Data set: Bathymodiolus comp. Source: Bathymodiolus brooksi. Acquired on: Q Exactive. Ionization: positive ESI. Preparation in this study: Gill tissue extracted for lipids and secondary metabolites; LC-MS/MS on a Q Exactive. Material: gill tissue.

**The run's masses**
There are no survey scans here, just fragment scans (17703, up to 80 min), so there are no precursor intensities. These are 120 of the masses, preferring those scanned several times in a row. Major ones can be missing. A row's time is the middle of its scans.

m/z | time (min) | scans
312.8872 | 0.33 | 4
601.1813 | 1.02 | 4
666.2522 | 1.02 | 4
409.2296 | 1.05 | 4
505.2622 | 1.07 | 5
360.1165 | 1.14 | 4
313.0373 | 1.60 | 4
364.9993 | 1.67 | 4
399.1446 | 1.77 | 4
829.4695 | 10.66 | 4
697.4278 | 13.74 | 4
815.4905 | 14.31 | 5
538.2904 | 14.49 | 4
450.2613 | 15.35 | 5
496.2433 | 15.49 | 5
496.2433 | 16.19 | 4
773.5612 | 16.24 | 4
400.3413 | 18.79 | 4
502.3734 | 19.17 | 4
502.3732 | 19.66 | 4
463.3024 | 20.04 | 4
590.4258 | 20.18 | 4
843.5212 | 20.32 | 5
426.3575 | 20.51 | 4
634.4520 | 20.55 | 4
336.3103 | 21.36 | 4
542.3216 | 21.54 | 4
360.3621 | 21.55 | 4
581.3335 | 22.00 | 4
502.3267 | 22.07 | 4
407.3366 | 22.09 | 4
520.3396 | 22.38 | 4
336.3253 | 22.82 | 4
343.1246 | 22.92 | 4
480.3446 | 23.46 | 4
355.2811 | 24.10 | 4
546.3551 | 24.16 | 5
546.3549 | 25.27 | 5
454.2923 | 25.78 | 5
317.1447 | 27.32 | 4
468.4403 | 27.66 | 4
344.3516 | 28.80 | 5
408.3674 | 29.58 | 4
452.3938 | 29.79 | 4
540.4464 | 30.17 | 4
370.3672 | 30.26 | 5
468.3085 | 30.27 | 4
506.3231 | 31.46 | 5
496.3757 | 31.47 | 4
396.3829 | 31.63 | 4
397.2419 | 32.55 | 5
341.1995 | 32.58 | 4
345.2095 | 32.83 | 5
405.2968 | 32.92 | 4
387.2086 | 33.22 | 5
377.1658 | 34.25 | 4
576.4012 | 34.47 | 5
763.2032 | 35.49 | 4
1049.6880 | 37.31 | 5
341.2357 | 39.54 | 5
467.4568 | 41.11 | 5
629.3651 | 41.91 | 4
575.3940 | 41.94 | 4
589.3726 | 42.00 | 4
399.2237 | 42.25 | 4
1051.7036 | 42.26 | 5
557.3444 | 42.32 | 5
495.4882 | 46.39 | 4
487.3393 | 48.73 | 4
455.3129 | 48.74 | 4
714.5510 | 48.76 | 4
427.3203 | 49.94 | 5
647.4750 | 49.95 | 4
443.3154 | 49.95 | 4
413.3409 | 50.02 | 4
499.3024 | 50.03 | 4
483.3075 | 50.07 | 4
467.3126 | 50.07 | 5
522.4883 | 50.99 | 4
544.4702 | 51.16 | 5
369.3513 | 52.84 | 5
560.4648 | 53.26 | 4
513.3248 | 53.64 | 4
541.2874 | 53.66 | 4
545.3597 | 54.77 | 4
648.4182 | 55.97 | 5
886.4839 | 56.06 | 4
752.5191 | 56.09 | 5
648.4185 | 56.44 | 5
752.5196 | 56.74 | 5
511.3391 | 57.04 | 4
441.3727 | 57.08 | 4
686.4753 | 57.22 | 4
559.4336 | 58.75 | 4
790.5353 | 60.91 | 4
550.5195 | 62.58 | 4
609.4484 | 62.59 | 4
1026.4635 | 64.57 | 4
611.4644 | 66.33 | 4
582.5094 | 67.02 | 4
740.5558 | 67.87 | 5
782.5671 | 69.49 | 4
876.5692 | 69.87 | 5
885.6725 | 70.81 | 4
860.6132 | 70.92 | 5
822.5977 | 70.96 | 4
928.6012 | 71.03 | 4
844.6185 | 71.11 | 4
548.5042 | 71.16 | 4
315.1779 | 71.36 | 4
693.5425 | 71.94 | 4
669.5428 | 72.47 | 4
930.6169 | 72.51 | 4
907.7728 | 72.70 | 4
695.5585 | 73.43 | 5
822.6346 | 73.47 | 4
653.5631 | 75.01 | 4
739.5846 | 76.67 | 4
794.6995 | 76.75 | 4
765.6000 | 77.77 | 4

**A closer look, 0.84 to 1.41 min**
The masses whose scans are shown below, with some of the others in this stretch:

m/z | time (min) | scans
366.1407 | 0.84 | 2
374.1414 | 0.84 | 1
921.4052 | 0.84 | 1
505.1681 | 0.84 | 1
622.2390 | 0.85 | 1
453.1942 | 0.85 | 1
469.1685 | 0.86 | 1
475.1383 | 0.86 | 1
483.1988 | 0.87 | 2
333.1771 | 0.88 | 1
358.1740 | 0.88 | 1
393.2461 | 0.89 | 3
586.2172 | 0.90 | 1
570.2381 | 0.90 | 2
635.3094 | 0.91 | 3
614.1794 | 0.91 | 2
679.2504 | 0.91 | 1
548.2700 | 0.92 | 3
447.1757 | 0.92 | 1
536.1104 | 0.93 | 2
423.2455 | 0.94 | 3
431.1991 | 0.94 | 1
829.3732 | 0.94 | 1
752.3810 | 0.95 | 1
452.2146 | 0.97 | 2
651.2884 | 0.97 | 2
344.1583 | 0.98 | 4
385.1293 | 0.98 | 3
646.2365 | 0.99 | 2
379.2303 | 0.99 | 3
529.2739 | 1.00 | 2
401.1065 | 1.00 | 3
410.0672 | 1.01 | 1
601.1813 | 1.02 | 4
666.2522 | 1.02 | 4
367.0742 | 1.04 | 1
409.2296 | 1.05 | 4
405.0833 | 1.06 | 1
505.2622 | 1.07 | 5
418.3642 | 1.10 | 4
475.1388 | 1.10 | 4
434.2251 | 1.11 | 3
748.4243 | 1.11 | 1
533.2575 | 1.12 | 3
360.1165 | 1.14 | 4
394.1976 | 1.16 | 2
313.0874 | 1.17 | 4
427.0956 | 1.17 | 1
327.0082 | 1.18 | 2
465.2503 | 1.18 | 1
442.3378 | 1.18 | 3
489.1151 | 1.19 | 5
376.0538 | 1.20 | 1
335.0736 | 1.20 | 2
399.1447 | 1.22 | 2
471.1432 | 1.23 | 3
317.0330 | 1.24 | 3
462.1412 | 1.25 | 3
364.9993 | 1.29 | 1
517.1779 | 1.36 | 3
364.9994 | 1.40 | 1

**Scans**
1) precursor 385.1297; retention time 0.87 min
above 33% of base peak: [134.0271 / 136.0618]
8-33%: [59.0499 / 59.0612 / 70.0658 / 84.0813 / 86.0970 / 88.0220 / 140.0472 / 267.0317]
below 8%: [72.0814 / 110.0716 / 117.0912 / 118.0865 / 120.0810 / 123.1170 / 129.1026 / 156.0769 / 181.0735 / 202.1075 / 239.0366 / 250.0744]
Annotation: Tentative: S-adenosylhomocysteine (C14H20N6O5S, [M+H]+), Nc1ncnc2c1ncn2C1OC(CSCCC(N)C(=O)O)C(O)C1O, or a close isomer.
Peak formulas, by exact mass: 250.0744 C9H16NO5S+; 136.0618 C5H6N5+; 134.0271 C4H8NO2S+; 88.0220 C3H6NS+

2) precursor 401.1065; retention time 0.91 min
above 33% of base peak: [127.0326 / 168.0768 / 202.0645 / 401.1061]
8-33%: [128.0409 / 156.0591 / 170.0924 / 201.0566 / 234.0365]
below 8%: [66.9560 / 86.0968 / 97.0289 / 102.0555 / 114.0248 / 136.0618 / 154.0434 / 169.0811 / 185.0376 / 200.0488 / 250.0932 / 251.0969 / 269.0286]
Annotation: C14H21N6O4S2+; most likely C14H20N6O4S2 as [M+H]+. No structure assigned. Confidence 0.95. Class: Carboxylic acids and derivatives.
Peak formulas, by exact mass: 401.1061 precursor; 251.0969 C11H15N4OS+; 234.0365 C7H12N3O2S2+; 202.0645 C7H12N3O2S+; 200.0488 C7H10N3O2S+; 170.0924 C7H12N3O2+; 168.0768 C7H10N3O2+; 156.0591 C6H10N3S+; 136.0618 C5H6N5+; 127.0326 C5H7N2S+
Chance of each structure for C14H20N6O4S2 [M+H]+: 44% ovothiol A disulfide, Cn1cnc(SSc2ncn(C)c2CC(N)C(=O)O)c1CC(N)C(=O)O; 14% Cn1cnc(CC(N)C(=O)O)c1SSc1c(CC(N)C(=O)O)ncn1C; 42% other

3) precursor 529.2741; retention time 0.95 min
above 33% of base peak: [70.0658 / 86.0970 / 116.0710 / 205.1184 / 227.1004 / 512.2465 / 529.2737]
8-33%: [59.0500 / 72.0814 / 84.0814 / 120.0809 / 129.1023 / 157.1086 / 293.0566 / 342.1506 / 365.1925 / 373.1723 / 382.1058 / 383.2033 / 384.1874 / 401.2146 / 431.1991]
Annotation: Level 4: C21H36N8O8 | [M+H]+.
Peak formulas, by exact mass: 529.2737 precursor; 512.2465 C21H34N7O8+ (loss of NH3); 401.2146 C16H29N6O6+; 373.1723 C15H25N4O7+; 365.1925 C15H29N2O8+; 205.1184 C8H17N2O4+; 157.1086 C6H13N4O+; 129.1023 C6H13N2O+; 120.0809 C8H10N+; 116.0710 C5H10NO2+; 86.0970 C5H12N+; 84.0814 C5H10N+; 72.0814 C4H10N+; 70.0658 C4H8N+; 59.0500 C3H7O+

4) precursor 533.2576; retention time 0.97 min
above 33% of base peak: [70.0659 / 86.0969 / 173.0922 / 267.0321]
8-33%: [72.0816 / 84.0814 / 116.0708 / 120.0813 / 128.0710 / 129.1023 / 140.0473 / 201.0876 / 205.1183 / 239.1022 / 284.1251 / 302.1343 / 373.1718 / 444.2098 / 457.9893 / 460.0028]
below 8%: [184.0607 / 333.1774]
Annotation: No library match. No formula scored well. Fragments with one fitting formula: 173.0922 C7H13N2O3+, 129.1023 C6H13N2O+, 128.0710 C6H10NO2+, 120.0813 C8H10N+, 116.0708 C5H10NO2+, 86.0969 C5H12N+, 84.0814 C5H10N+, 70.0659 C4H8N+. Commonly read as 86.0969 (leucine or isoleucine immonium), 84.0814 (lysine or pipecolate immonium), 70.0659 (proline immonium), though other structures fit.

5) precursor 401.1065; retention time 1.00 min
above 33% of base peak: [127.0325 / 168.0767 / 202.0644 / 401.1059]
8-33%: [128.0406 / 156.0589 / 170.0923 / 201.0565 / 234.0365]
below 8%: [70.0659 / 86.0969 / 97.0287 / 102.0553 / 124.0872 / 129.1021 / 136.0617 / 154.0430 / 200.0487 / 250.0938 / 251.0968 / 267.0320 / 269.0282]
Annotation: C14H21N6O4S2+; most likely C14H20N6O4S2 as [M+H]+. No structure assigned. Confidence 0.95.
Peak formulas, by exact mass: 401.1059 precursor; 269.0282 C8H9N6OS2+; 251.0968 C11H15N4OS+; 234.0365 C7H12N3O2S2+; 202.0644 C7H12N3O2S+; 200.0487 C7H10N3O2S+; 170.0923 C7H12N3O2+; 168.0767 C7H10N3O2+; 156.0589 C6H10N3S+; 127.0325 C5H7N2S+
Chance of each structure for C14H20N6O4S2 [M+H]+: 44% ovothiol A disulfide, Cn1cnc(SSc2ncn(C)c2CC(N)C(=O)O)c1CC(N)C(=O)O; 14% Cn1cnc(CC(N)C(=O)O)c1SSc1c(CC(N)C(=O)O)ncn1C; 42% other

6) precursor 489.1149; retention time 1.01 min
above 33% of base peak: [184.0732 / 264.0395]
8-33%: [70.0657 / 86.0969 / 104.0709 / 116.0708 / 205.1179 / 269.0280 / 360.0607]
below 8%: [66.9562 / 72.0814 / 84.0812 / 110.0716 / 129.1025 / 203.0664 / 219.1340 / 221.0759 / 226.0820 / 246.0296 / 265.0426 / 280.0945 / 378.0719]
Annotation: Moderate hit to Citicoline, C[N+](C)(C)CCOP(=O)([O-])OP(=O)(O)OCC1OC(n2ccc(N)nc2=O)C(O)C1O; C14H26N4O11P2 as [M+H]+. The formula is firmer than the structure.
Peak formulas, by exact mass: 226.0820 C9H12N3O4+; 184.0732 C5H15NO4P+; 86.0969 C5H12N+

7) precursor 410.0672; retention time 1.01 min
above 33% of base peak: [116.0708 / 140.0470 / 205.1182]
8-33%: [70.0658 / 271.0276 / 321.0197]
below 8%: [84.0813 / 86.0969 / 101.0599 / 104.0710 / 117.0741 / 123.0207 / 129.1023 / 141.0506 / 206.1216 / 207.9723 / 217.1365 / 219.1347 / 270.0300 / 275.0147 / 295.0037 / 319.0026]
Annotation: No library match. No formula scored well. Fragments with one fitting formula: 116.0708 C5H10NO2+, 104.0710 C4H10NO2+, 86.0969 C5H12N+, 84.0813 C5H10N+, 70.0658 C4H8N+. Commonly read as 70.0658 (proline immonium), though other structures fit.

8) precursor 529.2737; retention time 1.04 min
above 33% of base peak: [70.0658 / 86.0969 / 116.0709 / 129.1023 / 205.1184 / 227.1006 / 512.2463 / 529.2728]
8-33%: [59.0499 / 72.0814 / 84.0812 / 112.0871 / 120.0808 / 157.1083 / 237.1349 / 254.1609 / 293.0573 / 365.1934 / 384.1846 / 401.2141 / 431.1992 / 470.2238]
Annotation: Formula C21H36N8O8 ([M+H]+), rings plus double bonds: 8. No structure assigned.
Peak formulas, by exact mass: 529.2728 precursor; 512.2463 C21H34N7O8+ (loss of NH3); 470.2238 C18H30N8O7+•; 401.2141 C16H29N6O6+; 384.1846 C11H26N7O8+; 237.1349 C11H17N4O2+; 205.1184 C8H17N2O4+; 157.1083 C6H13N4O+; 129.1023 C6H13N2O+; 120.0808 C8H10N+; 116.0709 C5H10NO2+; 112.0871 C5H10N3+; 86.0969 C5H12N+; 84.0812 C5H10N+; 72.0814 C4H10N+; 70.0658 C4H8N+; 59.0499 C3H7O+

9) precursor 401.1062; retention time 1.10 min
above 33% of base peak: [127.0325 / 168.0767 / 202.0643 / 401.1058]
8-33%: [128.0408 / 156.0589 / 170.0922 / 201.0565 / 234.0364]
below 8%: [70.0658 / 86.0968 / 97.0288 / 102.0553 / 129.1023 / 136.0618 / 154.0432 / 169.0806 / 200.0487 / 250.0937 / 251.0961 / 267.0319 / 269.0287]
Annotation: C14H21N6O4S2+; most likely C14H20N6O4S2 as [M+H]+. No structure assigned. Confidence 0.94.
Peak formulas, by exact mass: 401.1058 precursor; 269.0287 C8H9N6OS2+; 251.0961 C11H15N4OS+; 234.0364 C7H12N3O2S2+; 202.0643 C7H12N3O2S+; 200.0487 C7H10N3O2S+; 170.0922 C7H12N3O2+; 168.0767 C7H10N3O2+; 156.0589 C6H10N3S+; 136.0618 C5H6N5+; 127.0325 C5H7N2S+
Chance of each structure for C14H20N6O4S2 [M+H]+: 44% ovothiol A disulfide, Cn1cnc(SSc2ncn(C)c2CC(N)C(=O)O)c1CC(N)C(=O)O; 14% Cn1cnc(CC(N)C(=O)O)c1SSc1c(CC(N)C(=O)O)ncn1C; 42% other

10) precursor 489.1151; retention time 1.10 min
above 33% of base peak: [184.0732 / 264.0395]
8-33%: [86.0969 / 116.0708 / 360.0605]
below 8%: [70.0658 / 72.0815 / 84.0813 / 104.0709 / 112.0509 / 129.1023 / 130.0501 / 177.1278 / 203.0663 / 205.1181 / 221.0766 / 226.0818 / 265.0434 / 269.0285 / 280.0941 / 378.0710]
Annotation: Tentative: Citicoline (C14H26N4O11P2, [M+H]+), C[N+](C)(C)CCOP(=O)([O-])OP(=O)(O)OCC1OC(n2ccc(N)nc2=O)C(O)C1O, or a close isomer.
Peak formulas, by exact mass: 280.0941 C12H14N3O5+; 184.0732 C5H15NO4P+; 112.0509 C4H6N3O+; 86.0969 C5H12N+

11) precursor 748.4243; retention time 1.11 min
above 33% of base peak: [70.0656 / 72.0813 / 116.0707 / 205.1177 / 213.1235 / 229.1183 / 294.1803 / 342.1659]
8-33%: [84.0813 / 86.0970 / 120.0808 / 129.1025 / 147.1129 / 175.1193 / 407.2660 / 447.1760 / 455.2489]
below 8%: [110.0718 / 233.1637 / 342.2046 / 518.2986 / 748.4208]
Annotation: C36H58N7O10+; most likely C36H57N7O10 as [M+H]+. No structure assigned. Confidence 0.94.
Peak formulas, by exact mass: 748.4208 precursor; 342.2046 C17H24N7O+; 342.1659 C15H24N3O6+; 229.1183 C10H17N2O4+; 213.1235 C10H17N2O3+; 175.1193 C6H15N4O2+; 147.1129 C6H15N2O2+; 129.1025 C6H13N2O+; 120.0808 C8H10N+; 116.0707 C5H10NO2+; 110.0718 C5H8N3+; 86.0970 C5H12N+; 84.0813 C5H10N+; 72.0813 C4H10N+; 70.0656 C4H8N+

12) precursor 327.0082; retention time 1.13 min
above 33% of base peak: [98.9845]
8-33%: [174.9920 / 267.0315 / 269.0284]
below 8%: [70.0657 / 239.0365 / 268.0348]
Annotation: Composition C9H19Cl3O4P+; not identified further. Confidence 0.98.
Peak formulas, by exact mass: 267.0315 C7H18Cl2O4P+ (loss of C2HCl)
Chance of each structure for C9H18Cl3O4P [M+H]+: 28% Tris(1-chloro-2-propyl)phosphate, CC(CCl)OP(=O)(OC(C)CCl)OC(C)CCl; 5% bis(1-chloropropan-2-yl) 2-chloropropyl phosphate, CC(Cl)COP(=O)(OC(C)CCl)OC(C)CCl; 4% Tris(2-chloropropyl) phosphate, CC(Cl)COP(=O)(OCC(C)Cl)OCC(C)Cl; 63% other

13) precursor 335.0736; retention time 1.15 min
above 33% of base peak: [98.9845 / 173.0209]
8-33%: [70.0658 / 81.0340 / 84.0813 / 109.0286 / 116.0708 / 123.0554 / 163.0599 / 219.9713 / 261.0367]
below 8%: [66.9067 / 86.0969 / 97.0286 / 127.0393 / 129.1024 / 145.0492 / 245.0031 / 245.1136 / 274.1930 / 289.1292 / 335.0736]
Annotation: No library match. No formula scored well. Neutral losses: C6H10O5 to 173.0209. Fragments with one fitting formula: 129.1024 C6H13N2O+, 127.0393 C6H7O3+, 123.0554 C6H7N2O+, 116.0708 C5H10NO2+, 109.0286 C6H5O2+, 86.0969 C5H12N+, 84.0813 C5H10N+, 81.0340 C5H5O+, 70.0658 C4H8N+.

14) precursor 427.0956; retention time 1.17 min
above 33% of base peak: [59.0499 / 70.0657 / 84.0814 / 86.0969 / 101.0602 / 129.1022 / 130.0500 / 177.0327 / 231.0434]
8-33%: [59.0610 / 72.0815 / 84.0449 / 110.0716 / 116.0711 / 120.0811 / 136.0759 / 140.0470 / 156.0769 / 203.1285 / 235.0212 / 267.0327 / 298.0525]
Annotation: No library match. No formula scored well. Fragments with one fitting formula: 156.0769 C6H10N3O2+, 136.0759 C8H10NO+, 130.0500 C5H8NO3+, 129.1022 C6H13N2O+, 120.0811 C8H10N+, 116.0711 C5H10NO2+, 110.0716 C5H8N3+, 101.0602 C5H9O2+, 86.0969 C5H12N+, 84.0814 C5H10N+, 84.0449 C4H6NO+, 72.0815 C4H10N+, 70.0657 C4H8N+, 59.0610 C2H7N2+. Commonly read as 120.0811 (phenylalanine immonium), 110.0716 (histidine immonium), 84.0814 (lysine or pipecolate immonium), though other structures fit.

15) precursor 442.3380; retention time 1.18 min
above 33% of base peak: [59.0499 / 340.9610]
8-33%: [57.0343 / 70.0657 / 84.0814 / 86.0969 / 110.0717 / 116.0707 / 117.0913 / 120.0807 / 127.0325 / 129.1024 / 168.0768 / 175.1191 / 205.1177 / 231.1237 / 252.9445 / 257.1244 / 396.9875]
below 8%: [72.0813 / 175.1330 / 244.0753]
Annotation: Best ion formula, uncertain: C21H48NO8+. A better scan would help confirm this. Confidence 0.88.
Peak formulas, by exact mass: 257.1244 C9H21O8+; 231.1237 C11H19O5+; 175.1330 C9H19O3+; 117.0913 C6H13O2+; 59.0499 C3H7O+; 57.0343 C3H5O+

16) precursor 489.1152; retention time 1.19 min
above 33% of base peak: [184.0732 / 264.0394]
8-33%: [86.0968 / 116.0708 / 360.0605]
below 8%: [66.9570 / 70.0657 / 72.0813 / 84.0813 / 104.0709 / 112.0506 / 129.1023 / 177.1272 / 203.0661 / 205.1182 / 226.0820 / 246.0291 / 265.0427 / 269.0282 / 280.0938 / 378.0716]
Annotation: Formula C14H26N4O11P2, ion [M+H]+. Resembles Citicoline (C[N+](C)(C)CCOP(=O)([O-])OP(=O)(O)OCC1OC(n2ccc(N)nc2=O)C(O)C1O) but not peak for peak; possibly an isomer.
Peak formulas, by exact mass: 280.0938 C12H14N3O5+; 246.0291 C5H14NO6P2+; 226.0820 C9H12N3O4+; 184.0732 C5H15NO4P+; 112.0506 C4H6N3O+; 86.0968 C5H12N+

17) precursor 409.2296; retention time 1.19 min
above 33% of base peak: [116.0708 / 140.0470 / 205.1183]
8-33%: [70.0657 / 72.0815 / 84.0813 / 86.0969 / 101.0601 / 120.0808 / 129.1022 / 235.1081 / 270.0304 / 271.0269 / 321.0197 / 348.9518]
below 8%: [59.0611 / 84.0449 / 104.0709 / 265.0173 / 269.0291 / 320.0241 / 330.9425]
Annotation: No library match. No formula scored well. Fragments with one fitting formula: 129.1022 C6H13N2O+, 120.0808 C8H10N+, 116.0708 C5H10NO2+, 104.0709 C4H10NO2+, 101.0601 C5H9O2+, 86.0969 C5H12N+, 84.0813 C5H10N+, 72.0815 C4H10N+, 70.0657 C4H8N+. Commonly read as 86.0969 (leucine or isoleucine immonium), 84.0813 (lysine or pipecolate immonium), 70.0657 (proline immonium), though other structures fit.

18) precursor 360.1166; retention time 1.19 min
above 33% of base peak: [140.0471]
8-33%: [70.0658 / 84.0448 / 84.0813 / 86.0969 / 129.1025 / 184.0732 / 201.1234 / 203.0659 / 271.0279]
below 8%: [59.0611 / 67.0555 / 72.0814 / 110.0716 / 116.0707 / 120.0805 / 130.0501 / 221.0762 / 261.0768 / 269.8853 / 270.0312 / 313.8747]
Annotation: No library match. Candidate ion formulas, none certain: C15H19N3NaO6+, score 0.12. Fragments with one fitting formula: 130.0501 C5H8NO3+, 129.1025 C6H13N2O+, 120.0805 C8H10N+, 116.0707 C5H10NO2+, 86.0969 C5H12N+, 84.0813 C5H10N+, 84.0448 C4H6NO+, 72.0814 C4H10N+, 70.0658 C4H8N+. Commonly read as 84.0813 (lysine or pipecolate immonium), 70.0658 (proline immonium), though other structures fit.

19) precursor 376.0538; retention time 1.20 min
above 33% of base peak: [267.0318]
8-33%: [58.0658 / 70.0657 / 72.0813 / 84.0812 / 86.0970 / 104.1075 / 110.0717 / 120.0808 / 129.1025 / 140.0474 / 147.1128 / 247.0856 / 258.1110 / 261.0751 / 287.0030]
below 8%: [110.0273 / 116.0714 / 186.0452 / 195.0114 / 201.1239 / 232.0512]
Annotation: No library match. No formula scored well. Fragments with one fitting formula: 147.1128 C6H15N2O2+, 129.1025 C6H13N2O+, 120.0808 C8H10N+, 116.0714 C5H10NO2+, 110.0717 C5H8N3+, 104.1075 C5H14NO+, 86.0970 C5H12N+, 84.0812 C5H10N+, 72.0813 C4H10N+, 70.0657 C4H8N+, 58.0658 C3H8N+. Commonly read as 120.0808 (phenylalanine immonium), 86.0970 (leucine or isoleucine immonium), 84.0812 (lysine or pipecolate immonium), though other structures fit.

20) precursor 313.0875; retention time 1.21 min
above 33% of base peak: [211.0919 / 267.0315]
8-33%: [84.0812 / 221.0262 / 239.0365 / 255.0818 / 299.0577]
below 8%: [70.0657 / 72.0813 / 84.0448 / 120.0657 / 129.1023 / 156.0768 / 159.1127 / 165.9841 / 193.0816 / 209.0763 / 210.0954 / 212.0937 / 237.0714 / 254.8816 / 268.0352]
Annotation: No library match. No formula scored well. Fragments with one fitting formula: 84.0812 C5H10N+, 70.0657 C4H8N+.

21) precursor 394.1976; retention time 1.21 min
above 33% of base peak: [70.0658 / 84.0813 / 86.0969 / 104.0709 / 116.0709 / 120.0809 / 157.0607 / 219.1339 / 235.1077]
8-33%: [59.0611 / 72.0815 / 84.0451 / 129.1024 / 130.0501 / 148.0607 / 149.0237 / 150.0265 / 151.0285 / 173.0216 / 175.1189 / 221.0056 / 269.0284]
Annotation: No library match. Candidate ion formulas, none certain: C19H28N3O6+, score 0.11. Fragments with one fitting formula: 157.0607 C6H9N2O3+, 148.0607 C5H10NO4+, 130.0501 C5H8NO3+, 129.1024 C6H13N2O+, 120.0809 C8H10N+, 116.0709 C5H10NO2+, 104.0709 C4H10NO2+, 86.0969 C5H12N+, 84.0813 C5H10N+, 84.0451 C4H6NO+, 72.0815 C4H10N+, 70.0658 C4H8N+. Commonly read as 120.0809 (phenylalanine immonium), 86.0969 (leucine or isoleucine immonium), 84.0813 (lysine or pipecolate immonium), though other structures fit.

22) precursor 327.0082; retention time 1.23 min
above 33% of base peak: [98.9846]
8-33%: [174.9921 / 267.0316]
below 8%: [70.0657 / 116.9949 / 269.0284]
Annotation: Best ion formula, uncertain: C9H19Cl3O4P+.

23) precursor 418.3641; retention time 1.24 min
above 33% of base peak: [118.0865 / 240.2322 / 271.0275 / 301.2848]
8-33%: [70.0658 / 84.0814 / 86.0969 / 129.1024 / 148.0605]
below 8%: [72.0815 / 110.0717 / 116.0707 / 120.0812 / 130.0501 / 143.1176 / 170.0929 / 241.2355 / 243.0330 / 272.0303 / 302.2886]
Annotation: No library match. Candidate ion formulas, none certain: C22H48N3O4+, score 0.21. Fragments with one fitting formula: 129.1024 C6H13N2O+, 118.0865 C5H12NO2+, 86.0969 C5H12N+, 84.0814 C5H10N+, 72.0815 C4H10N+, 70.0658 C4H8N+.

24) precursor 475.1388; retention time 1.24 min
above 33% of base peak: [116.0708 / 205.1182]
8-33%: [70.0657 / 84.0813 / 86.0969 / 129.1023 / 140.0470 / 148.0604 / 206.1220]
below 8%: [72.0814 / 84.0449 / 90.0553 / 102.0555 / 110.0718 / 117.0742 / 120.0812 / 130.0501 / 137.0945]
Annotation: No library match. No formula scored well. Fragments with one fitting formula: 129.1023 C6H13N2O+, 116.0708 C5H10NO2+, 86.0969 C5H12N+, 84.0813 C5H10N+, 72.0814 C4H10N+, 70.0657 C4H8N+. Commonly read as 86.0969 (leucine or isoleucine immonium), 70.0657 (proline immonium), though other structures fit.

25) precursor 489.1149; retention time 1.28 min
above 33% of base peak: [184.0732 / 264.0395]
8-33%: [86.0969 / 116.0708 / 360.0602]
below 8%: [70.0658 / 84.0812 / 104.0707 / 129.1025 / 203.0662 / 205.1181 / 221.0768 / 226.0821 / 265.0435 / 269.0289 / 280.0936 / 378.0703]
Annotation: Citicoline, C14H26N4O11P2, [M+H]+, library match (level 2). SMILES C[N+](C)(C)CCOP(=O)([O-])OP(=O)(O)OCC1OC(n2ccc(N)nc2=O)C(O)C1O.
Peak formulas, by exact mass: 360.0602 C12H15N3O8P+; 280.0936 C12H14N3O5+; 226.0821 C9H12N3O4+ (*CC1OC(n2ccc(N)nc2=O)C(O)C1O); 184.0732 C5H15NO4P+ phosphocholine head group; 86.0969 C5H12N+

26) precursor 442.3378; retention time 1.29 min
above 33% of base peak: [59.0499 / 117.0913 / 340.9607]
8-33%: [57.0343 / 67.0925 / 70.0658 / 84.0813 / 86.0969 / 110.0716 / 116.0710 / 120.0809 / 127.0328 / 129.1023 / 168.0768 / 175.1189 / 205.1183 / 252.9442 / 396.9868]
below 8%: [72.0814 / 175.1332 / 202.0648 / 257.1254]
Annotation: Composition C21H48NO8+; not identified further. Confidence 0.90.
Peak formulas, by exact mass: 175.1332 C9H19O3+; 117.0913 C6H13O2+; 59.0499 C3H7O+; 57.0343 C3H5O+

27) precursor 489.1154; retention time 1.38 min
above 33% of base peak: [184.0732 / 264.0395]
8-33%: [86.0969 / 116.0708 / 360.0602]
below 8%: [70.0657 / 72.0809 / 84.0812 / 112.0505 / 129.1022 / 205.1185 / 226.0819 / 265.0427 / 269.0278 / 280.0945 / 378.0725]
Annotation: C14H26N4O11P2, seen as [M+H]+. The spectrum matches Citicoline, C[N+](C)(C)CCOP(=O)([O-])OP(=O)(O)OCC1OC(n2ccc(N)nc2=O)C(O)C1O (MSI level 2).
Peak formulas, by exact mass: 378.0725 C10H22NO10P2+; 360.0602 C12H15N3O8P+; 280.0945 C10H19NO6P+; 226.0819 C9H12N3O4+ (*CC1OC(n2ccc(N)nc2=O)C(O)C1O); 184.0732 C5H15NO4P+ phosphocholine head group; 112.0505 C4H6N3O+ (*n1ccc(N)nc1=O); 86.0969 C5H12N+

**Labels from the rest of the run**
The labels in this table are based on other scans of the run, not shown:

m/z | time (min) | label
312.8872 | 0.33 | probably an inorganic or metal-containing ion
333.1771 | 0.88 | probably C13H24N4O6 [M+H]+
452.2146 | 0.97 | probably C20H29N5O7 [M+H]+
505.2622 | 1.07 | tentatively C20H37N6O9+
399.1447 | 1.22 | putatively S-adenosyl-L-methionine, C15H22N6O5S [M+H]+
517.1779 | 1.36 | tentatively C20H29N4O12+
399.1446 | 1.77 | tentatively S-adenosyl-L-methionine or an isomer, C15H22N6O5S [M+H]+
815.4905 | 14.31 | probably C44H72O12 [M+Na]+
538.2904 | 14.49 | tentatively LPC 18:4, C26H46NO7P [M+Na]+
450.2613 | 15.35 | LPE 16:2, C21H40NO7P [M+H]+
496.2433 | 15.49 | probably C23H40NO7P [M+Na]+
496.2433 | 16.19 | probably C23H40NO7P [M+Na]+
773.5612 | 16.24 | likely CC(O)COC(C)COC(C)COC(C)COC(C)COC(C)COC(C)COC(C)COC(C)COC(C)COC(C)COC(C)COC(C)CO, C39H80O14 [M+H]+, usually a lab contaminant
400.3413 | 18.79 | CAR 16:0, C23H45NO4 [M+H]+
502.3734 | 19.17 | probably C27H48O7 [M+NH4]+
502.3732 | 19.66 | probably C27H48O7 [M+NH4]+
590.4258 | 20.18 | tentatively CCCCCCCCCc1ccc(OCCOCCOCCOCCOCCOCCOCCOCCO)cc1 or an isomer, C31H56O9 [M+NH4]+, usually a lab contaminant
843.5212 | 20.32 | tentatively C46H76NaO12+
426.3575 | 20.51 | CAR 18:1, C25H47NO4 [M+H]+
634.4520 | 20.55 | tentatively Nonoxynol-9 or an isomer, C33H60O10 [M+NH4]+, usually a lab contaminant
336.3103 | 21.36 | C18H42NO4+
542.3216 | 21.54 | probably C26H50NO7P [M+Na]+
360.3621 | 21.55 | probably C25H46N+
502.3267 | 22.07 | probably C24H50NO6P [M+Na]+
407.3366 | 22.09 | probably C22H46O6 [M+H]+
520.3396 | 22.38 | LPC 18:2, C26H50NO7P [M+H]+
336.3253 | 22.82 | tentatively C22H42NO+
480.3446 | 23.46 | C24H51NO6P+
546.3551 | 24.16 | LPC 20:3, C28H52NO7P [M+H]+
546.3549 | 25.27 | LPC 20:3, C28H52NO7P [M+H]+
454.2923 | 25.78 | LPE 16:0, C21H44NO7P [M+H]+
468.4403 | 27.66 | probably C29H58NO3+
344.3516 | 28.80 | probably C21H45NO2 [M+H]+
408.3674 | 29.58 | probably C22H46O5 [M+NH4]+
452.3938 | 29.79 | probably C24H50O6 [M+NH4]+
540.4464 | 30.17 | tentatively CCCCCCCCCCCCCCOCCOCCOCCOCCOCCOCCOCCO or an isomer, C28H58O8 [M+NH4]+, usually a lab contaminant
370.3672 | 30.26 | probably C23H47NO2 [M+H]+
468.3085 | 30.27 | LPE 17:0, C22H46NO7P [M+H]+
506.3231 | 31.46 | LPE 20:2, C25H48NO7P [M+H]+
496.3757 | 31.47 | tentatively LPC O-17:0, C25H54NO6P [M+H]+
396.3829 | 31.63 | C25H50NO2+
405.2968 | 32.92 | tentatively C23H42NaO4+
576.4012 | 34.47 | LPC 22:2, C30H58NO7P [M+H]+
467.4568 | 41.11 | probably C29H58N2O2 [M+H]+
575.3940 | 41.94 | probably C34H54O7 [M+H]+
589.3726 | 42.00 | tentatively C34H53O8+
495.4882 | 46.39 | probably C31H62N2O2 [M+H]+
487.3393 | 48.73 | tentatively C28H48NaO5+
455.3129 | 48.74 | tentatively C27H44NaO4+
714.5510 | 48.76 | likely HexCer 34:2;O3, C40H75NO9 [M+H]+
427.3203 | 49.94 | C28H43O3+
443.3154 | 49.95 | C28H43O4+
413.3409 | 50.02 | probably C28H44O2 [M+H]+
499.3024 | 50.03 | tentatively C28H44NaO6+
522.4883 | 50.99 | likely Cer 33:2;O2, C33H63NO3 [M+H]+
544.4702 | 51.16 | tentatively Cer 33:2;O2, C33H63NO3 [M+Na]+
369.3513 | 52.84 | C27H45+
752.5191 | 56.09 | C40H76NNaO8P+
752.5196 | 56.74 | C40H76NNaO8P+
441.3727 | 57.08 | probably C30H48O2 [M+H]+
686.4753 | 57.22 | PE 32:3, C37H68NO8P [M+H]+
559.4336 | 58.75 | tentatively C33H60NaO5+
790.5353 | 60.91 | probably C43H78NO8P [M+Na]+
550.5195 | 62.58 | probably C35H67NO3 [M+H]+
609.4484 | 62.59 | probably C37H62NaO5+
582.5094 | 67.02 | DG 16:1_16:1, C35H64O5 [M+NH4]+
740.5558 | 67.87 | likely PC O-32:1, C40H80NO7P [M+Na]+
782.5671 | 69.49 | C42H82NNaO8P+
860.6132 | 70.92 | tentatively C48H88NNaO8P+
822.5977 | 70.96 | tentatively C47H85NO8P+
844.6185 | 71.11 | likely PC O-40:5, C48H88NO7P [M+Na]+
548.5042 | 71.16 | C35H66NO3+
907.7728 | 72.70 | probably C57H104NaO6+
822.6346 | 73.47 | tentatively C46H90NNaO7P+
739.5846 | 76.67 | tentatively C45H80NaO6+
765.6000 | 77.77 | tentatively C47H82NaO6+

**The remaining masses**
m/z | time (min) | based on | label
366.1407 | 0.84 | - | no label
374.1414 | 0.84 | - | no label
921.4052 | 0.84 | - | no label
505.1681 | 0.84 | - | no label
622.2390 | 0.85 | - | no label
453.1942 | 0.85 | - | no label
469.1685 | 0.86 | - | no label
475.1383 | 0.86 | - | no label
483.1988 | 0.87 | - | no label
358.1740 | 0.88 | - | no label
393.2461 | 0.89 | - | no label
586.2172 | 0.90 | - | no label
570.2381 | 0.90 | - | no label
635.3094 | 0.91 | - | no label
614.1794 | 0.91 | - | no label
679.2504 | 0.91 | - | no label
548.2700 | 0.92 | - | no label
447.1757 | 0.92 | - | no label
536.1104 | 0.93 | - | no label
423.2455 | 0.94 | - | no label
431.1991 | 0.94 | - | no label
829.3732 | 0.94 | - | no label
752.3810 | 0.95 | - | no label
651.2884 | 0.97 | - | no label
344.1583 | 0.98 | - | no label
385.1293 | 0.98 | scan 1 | tentatively S-adenosylhomocysteine or an isomer, C14H20N6O5S [M+H]+
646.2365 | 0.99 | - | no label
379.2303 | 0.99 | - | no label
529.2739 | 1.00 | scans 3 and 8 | probably C21H36N8O8 [M+H]+
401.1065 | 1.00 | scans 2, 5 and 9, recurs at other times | probably C14H20N6O4S2 [M+H]+ (perhaps background, or a peak's tail)
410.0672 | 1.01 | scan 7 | no label
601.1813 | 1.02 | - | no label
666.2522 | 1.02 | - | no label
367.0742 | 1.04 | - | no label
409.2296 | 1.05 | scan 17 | no label
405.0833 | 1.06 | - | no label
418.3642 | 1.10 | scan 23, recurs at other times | no label (perhaps background, or a peak's tail)
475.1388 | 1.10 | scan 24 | no label
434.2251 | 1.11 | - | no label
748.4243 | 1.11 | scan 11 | probably C36H57N7O10 [M+H]+
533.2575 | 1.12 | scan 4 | no label
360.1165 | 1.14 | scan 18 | no label
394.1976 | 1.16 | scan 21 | no label
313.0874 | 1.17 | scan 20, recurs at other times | no label (perhaps background, or a peak's tail)
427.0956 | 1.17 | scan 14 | no label
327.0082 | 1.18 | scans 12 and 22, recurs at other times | C9H19Cl3O4P+ (perhaps background, or a peak's tail)
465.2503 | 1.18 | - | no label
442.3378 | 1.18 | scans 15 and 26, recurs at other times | tentatively C21H48NO8+ (perhaps background, or a peak's tail)
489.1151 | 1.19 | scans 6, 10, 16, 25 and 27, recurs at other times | putatively Citicoline, C14H26N4O11P2 [M+H]+ (perhaps background, or a peak's tail)
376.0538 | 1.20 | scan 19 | no label
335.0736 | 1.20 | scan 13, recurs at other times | no label (perhaps background, or a peak's tail)
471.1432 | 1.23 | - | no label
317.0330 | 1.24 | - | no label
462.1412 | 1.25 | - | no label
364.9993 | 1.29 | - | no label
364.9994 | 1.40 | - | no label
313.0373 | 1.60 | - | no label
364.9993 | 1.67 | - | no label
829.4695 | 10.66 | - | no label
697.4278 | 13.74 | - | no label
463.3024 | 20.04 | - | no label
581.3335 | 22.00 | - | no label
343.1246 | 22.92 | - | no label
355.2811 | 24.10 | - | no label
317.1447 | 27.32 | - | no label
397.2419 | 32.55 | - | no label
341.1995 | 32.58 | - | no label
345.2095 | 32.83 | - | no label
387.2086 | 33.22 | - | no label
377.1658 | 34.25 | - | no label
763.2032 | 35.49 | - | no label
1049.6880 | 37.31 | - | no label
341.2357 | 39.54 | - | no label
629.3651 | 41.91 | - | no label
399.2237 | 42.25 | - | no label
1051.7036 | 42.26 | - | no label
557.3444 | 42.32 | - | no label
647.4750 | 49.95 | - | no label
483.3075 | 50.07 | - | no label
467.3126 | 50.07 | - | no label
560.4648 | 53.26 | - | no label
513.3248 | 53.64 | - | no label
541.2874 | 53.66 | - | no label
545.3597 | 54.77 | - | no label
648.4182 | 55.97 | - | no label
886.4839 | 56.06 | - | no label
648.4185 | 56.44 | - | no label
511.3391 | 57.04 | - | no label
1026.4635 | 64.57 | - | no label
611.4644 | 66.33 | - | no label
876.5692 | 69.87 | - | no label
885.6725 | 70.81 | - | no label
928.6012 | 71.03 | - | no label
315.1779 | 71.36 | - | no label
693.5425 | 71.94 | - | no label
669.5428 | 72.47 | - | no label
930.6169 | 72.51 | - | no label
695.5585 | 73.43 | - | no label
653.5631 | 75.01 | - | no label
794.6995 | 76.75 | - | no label